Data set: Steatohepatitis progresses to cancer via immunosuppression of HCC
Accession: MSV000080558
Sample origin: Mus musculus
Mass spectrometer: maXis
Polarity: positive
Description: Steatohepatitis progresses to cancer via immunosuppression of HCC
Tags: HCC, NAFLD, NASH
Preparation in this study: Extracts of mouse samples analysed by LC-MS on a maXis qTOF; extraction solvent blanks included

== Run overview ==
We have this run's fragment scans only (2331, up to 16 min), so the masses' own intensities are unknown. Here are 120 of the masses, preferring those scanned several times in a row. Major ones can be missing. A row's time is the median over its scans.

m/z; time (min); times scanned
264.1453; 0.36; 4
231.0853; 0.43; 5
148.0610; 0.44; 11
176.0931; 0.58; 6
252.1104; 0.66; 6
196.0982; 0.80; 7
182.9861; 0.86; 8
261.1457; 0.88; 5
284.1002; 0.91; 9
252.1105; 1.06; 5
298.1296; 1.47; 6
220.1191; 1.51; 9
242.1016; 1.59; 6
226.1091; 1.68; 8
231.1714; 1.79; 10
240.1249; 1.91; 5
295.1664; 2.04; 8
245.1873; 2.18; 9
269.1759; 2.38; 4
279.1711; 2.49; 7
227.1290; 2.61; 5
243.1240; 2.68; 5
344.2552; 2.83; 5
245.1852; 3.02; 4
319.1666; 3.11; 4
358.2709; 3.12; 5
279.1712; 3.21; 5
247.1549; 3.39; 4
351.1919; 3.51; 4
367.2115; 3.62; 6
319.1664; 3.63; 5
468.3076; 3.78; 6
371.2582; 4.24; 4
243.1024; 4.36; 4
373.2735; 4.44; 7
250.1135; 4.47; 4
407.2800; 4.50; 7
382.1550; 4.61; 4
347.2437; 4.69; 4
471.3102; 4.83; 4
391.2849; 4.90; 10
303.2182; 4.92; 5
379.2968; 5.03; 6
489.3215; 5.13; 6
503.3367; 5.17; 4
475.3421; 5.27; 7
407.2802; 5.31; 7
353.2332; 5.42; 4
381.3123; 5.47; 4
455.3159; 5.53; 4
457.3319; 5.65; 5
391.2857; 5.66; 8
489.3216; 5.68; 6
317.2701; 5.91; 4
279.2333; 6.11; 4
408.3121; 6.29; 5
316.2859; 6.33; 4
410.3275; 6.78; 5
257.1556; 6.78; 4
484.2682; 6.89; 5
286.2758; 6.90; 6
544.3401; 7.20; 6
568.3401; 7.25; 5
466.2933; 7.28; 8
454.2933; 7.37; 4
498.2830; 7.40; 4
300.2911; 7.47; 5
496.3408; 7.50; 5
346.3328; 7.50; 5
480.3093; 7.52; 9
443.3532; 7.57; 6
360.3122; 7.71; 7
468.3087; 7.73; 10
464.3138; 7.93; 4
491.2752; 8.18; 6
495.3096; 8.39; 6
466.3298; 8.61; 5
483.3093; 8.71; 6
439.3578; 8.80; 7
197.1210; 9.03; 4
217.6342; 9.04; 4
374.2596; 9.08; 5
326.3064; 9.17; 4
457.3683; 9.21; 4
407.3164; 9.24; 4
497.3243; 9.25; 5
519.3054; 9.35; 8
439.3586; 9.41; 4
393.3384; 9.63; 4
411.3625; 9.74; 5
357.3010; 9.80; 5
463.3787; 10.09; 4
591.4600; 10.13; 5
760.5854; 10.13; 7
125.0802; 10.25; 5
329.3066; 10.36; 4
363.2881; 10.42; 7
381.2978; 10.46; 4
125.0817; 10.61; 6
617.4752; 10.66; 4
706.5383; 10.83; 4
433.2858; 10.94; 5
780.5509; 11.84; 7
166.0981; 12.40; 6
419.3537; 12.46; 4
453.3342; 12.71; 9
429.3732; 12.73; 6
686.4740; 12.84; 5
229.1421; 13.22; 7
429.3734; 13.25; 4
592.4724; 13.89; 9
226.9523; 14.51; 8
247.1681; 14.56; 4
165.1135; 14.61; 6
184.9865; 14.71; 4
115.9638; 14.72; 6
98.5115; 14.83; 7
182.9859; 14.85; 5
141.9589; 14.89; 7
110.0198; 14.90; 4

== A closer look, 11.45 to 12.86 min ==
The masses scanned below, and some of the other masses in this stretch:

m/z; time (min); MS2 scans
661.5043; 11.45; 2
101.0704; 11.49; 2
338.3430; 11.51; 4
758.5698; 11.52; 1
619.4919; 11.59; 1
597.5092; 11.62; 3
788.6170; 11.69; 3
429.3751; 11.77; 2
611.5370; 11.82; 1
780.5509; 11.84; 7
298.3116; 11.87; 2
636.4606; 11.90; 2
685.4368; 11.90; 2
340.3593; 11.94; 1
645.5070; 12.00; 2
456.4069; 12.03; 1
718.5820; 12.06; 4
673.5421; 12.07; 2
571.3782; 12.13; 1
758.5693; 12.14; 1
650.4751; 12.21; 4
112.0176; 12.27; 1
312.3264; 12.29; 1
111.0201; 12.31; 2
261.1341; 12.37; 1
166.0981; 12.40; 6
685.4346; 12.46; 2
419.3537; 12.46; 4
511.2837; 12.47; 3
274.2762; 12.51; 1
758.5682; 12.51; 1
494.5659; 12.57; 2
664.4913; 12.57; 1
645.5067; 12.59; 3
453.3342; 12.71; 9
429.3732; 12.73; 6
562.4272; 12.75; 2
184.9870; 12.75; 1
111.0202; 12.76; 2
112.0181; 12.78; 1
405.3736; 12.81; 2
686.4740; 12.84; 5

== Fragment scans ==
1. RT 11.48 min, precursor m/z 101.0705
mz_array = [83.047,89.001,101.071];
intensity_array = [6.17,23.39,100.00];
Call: Ion formula probably C4H9N2O+. A better scan would help confirm this.

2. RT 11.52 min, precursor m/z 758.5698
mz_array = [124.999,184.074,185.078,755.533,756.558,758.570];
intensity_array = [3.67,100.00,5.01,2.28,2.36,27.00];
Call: PC 34:2, C42H80NO8P, [M+H]+; phosphatidylcholine by its class-specific fragments. Sum composition; the individual chains are not resolved.
Peak assignments:
184.074 C5H15NO4P+
758.570 C42H81NO8P+ (precursor)

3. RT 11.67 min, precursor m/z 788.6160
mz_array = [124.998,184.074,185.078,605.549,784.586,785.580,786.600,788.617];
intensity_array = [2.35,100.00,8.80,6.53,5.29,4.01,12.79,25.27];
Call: PC 36:1, C44H86NO8P, [M+H]+; phosphatidylcholine by its class-specific fragments.

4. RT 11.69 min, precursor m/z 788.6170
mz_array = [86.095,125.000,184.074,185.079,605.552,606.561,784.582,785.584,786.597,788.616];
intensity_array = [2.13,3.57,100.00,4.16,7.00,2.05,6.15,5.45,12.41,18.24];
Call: PC 36:1, C44H86NO8P, [M+H]+; phosphatidylcholine by its class-specific fragments.
Peak assignments:
605.552 C39H73O4+
788.616 C44H87NO8P+ (precursor)

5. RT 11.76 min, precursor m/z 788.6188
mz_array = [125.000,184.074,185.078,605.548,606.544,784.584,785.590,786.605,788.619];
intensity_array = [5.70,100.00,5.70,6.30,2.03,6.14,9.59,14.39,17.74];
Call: PC 36:1, C44H86NO8P, [M+H]+; phosphatidylcholine by its class-specific fragments.
Peak assignments:
125.000 C2H6O4P+
788.619 C44H87NO8P+ (precursor)

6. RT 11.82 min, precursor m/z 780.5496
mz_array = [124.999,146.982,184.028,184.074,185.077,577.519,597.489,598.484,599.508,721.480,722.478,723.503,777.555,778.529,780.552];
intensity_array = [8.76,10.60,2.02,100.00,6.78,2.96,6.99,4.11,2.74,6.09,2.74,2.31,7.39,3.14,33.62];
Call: Ion C44H79NO8P+, likely [M+H]+ of C44H78NO8P; structure open. (p = 0.91).
Peak assignments:
124.999 C2H6O4P+
721.480 C41H70O8P+ loss of C3H9N
780.552 C44H79NO8P+ (precursor)

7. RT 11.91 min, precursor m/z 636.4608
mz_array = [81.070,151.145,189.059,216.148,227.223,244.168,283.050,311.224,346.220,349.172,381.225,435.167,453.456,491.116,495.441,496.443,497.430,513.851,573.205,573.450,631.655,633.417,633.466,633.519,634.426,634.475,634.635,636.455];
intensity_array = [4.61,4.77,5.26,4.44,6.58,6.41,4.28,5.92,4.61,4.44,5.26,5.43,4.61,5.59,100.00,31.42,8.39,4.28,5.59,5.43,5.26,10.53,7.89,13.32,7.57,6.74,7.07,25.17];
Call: PE 28:0, C33H66NO8P, [M+H]+; phosphatidylethanolamine by its class-specific fragments.
Peak assignments:
81.070 C6H9+
244.168 C16H22NO+
311.224 C18H31O4+
495.441 C31H59O4+
636.455 C33H67NO8P+ (precursor)

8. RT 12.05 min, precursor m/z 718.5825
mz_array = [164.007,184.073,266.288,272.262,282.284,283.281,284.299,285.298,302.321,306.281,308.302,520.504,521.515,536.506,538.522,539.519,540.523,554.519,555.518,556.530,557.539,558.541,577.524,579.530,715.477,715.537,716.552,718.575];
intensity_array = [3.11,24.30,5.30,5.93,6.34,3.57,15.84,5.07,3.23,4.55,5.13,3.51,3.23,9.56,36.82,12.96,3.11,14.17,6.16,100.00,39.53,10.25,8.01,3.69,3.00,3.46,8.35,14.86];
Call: [M+H]+ of HexCer 34:0;O3, C40H79NO9. (p = 0.92).
Peak assignments:
306.281 C20H36NO+
536.506 C34H66NO3+
538.522 C34H68NO3+
539.519 C38H67O+
554.519 C34H68NO4+
555.518 C38H67O2+
556.530 C34H70NO4+
577.524 C37H69O4+

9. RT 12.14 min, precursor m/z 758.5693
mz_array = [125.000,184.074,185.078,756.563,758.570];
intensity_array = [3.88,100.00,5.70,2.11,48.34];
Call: PC 34:2, C42H80NO8P, [M+H]+; phosphatidylcholine by its class-specific fragments.

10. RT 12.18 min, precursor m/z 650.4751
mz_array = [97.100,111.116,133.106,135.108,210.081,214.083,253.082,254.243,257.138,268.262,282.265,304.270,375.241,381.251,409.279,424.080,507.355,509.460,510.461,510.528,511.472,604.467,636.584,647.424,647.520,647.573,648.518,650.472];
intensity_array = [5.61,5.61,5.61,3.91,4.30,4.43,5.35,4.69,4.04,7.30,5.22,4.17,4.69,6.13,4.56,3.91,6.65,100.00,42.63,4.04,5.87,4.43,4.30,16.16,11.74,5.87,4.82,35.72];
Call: Level 3: PE 29:0 | C34H68NO8P | [M+H]+.
Peak assignments:
97.100 C7H13+
111.116 C8H15+
214.083 C6H17NO5P+
253.082 C9H18O6P+
257.138 C13H21O5+
268.262 C17H34NO+
509.460 C32H61O4+
510.528 C33H68NO2+
511.472 C32H63O4+
604.467 C33H67NO6P+ loss of CH2O2
650.472 C34H69NO8P+ (precursor)

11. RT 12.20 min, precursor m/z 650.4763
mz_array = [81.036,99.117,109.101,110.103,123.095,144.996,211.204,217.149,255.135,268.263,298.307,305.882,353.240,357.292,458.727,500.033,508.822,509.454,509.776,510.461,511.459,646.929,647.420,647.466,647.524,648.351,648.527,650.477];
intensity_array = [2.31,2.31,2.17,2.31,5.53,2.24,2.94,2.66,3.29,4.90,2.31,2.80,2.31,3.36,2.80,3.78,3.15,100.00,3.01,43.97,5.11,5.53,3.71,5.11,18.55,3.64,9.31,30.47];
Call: phosphatidylethanolamine; PE 29:0; C34H68NO8P; [M+H]+.
Peak assignments:
268.263 C17H34NO+
509.454 C32H61O4+
650.477 C34H69NO8P+ (precursor)

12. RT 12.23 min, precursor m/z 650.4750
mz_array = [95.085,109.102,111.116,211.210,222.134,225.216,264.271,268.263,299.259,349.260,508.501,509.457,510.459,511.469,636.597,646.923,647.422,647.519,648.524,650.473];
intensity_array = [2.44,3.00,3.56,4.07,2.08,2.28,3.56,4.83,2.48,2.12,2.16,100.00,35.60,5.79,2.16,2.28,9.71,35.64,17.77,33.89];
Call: Fragments are those of a phosphatidylethanolamine. Mass fits PE 29:0, C34H68NO8P, as [M+H]+.
Peak assignments:
268.263 C17H34NO+
509.457 C32H61O4+
650.473 C34H69NO8P+ (precursor)

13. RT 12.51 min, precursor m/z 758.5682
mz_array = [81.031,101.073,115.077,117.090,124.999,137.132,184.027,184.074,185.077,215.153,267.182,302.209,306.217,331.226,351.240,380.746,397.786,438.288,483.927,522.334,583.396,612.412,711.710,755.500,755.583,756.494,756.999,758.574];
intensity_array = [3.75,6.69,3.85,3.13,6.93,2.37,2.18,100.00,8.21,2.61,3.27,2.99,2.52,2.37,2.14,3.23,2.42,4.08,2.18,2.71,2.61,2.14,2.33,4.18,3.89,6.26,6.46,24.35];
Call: PC 34:2, C42H80NO8P, [M+H]+; phosphatidylcholine by its class-specific fragments.
Peak assignments:
124.999 C2H6O4P+
184.074 C5H15NO4P+
758.574 C42H81NO8P+ (precursor)

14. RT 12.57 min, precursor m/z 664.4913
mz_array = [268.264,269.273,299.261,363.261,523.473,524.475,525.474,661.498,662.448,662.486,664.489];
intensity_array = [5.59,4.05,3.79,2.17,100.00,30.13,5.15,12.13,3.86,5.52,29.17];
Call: [M+H]+ of PE 30:0, C35H70NO8P (rule-based lipid annotation).
Peak assignments:
268.264 C17H34NO+
523.473 C33H63O4+

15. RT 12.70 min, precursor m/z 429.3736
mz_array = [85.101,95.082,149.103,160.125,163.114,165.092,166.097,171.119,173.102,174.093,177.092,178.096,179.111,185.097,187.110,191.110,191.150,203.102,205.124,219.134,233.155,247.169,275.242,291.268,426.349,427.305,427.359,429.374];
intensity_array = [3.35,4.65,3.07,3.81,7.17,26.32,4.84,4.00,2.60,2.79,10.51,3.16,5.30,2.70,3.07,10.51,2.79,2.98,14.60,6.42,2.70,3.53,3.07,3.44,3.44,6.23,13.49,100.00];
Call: Ion formula probably C29H49O2+.

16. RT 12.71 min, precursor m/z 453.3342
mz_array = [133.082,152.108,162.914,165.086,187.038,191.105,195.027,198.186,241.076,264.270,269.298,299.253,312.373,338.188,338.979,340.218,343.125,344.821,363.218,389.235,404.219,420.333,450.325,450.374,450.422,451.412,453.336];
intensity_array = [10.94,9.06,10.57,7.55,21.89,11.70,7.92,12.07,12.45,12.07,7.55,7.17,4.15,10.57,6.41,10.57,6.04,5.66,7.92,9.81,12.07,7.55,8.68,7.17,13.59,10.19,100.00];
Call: Ion formula probably C30H45O3+. A better scan would help confirm this.

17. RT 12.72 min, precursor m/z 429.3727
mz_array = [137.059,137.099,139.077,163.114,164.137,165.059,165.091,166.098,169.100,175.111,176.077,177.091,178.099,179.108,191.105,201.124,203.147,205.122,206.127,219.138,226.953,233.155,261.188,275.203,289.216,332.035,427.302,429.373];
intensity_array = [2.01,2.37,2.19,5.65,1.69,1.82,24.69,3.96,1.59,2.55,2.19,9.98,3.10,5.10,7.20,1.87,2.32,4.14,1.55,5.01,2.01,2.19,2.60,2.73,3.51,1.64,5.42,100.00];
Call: Ion formula C29H49O2+; adduct and structure open. (p = 0.90).
Peak assignments:
137.059 C8H9O2+
139.077 C8H11O2+
165.091 C10H13O2+
169.100 C13H13+
175.111 C12H15O+
177.091 C11H13O2+
179.108 C11H15O2+
205.122 C13H17O2+
219.138 C14H19O2+
233.155 C15H21O2+
261.188 C17H25O2+
275.203 C18H27O2+
289.216 C19H29O2+
429.373 C29H49O2+ (precursor)

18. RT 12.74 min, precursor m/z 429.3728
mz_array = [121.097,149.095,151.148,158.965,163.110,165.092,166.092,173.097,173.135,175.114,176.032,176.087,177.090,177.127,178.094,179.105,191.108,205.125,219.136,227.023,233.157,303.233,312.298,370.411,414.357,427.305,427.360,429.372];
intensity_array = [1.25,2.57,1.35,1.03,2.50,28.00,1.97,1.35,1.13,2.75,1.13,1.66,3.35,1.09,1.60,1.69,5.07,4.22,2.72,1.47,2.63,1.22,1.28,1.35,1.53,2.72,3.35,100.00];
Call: Ion formula C29H49O2+; adduct and structure open. (p = 0.95).
Peak assignments:
149.095 C10H13O+
151.148 C11H19+
163.110 C11H15O+
165.092 C10H13O2+
173.097 C12H13O+
173.135 C13H17+
175.114 C12H15O+
177.090 C11H13O2+
191.108 C12H15O2+
205.125 C13H17O2+
219.136 C14H19O2+
303.233 C20H31O2+
429.372 C29H49O2+ (precursor)

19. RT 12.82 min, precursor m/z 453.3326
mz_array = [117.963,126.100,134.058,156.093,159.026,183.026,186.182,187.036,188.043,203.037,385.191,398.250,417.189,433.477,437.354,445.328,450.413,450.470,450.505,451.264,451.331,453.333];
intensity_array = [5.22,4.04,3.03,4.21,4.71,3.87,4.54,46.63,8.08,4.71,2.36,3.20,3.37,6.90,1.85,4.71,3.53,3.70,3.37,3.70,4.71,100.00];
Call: Ion formula probably C30H45O3+. A better scan would help confirm this.

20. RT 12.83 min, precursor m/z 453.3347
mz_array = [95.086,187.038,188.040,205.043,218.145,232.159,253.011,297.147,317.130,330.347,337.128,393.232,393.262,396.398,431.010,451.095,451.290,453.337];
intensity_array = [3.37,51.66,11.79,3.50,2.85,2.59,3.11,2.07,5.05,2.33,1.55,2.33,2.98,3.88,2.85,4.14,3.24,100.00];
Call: Ion formula probably C30H45O3+. A better scan would help confirm this. (p = 0.70).
Peak assignments:
95.086 C7H11+
187.038 C11H7O3+
297.147 C19H21O3+
453.337 C30H45O3+ (precursor)

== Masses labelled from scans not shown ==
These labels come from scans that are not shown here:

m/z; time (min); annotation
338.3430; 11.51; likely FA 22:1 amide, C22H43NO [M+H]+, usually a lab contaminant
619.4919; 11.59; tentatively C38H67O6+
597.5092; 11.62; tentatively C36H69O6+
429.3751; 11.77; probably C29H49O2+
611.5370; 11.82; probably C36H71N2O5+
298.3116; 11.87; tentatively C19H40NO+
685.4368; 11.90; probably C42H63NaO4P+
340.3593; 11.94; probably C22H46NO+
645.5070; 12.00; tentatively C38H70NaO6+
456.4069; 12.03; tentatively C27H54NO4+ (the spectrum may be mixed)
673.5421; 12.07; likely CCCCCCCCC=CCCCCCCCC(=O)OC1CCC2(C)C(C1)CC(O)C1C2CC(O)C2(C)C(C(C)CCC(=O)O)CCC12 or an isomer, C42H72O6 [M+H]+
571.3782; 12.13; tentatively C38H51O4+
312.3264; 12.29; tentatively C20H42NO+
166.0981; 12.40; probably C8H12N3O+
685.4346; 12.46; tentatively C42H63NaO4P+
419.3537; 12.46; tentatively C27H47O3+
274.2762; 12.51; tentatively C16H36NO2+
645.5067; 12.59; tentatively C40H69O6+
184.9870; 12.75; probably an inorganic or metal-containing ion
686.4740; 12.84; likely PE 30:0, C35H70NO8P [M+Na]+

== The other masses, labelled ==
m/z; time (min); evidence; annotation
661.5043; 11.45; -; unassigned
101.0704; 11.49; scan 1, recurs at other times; tentatively C4H9N2O+ (perhaps background, or a peak's tail)
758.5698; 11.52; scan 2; PC 34:2, C42H80NO8P [M+H]+
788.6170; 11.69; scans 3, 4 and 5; PC 36:1, C44H86NO8P [M+H]+
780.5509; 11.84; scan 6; probably C44H78NO8P [M+H]+
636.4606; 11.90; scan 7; PE 28:0, C33H66NO8P [M+H]+
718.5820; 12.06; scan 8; HexCer 34:0;O3, C40H79NO9 [M+H]+
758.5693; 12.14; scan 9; PC 34:2, C42H80NO8P [M+H]+
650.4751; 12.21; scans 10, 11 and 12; PE 29:0, C34H68NO8P [M+H]+
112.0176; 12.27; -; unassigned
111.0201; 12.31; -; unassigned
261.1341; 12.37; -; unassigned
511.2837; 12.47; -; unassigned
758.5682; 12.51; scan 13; PC 34:2, C42H80NO8P [M+H]+
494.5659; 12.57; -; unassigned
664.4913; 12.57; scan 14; PE 30:0, C35H70NO8P [M+H]+
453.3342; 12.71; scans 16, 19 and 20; tentatively C30H45O3+
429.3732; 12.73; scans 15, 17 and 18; tentatively C29H49O2+
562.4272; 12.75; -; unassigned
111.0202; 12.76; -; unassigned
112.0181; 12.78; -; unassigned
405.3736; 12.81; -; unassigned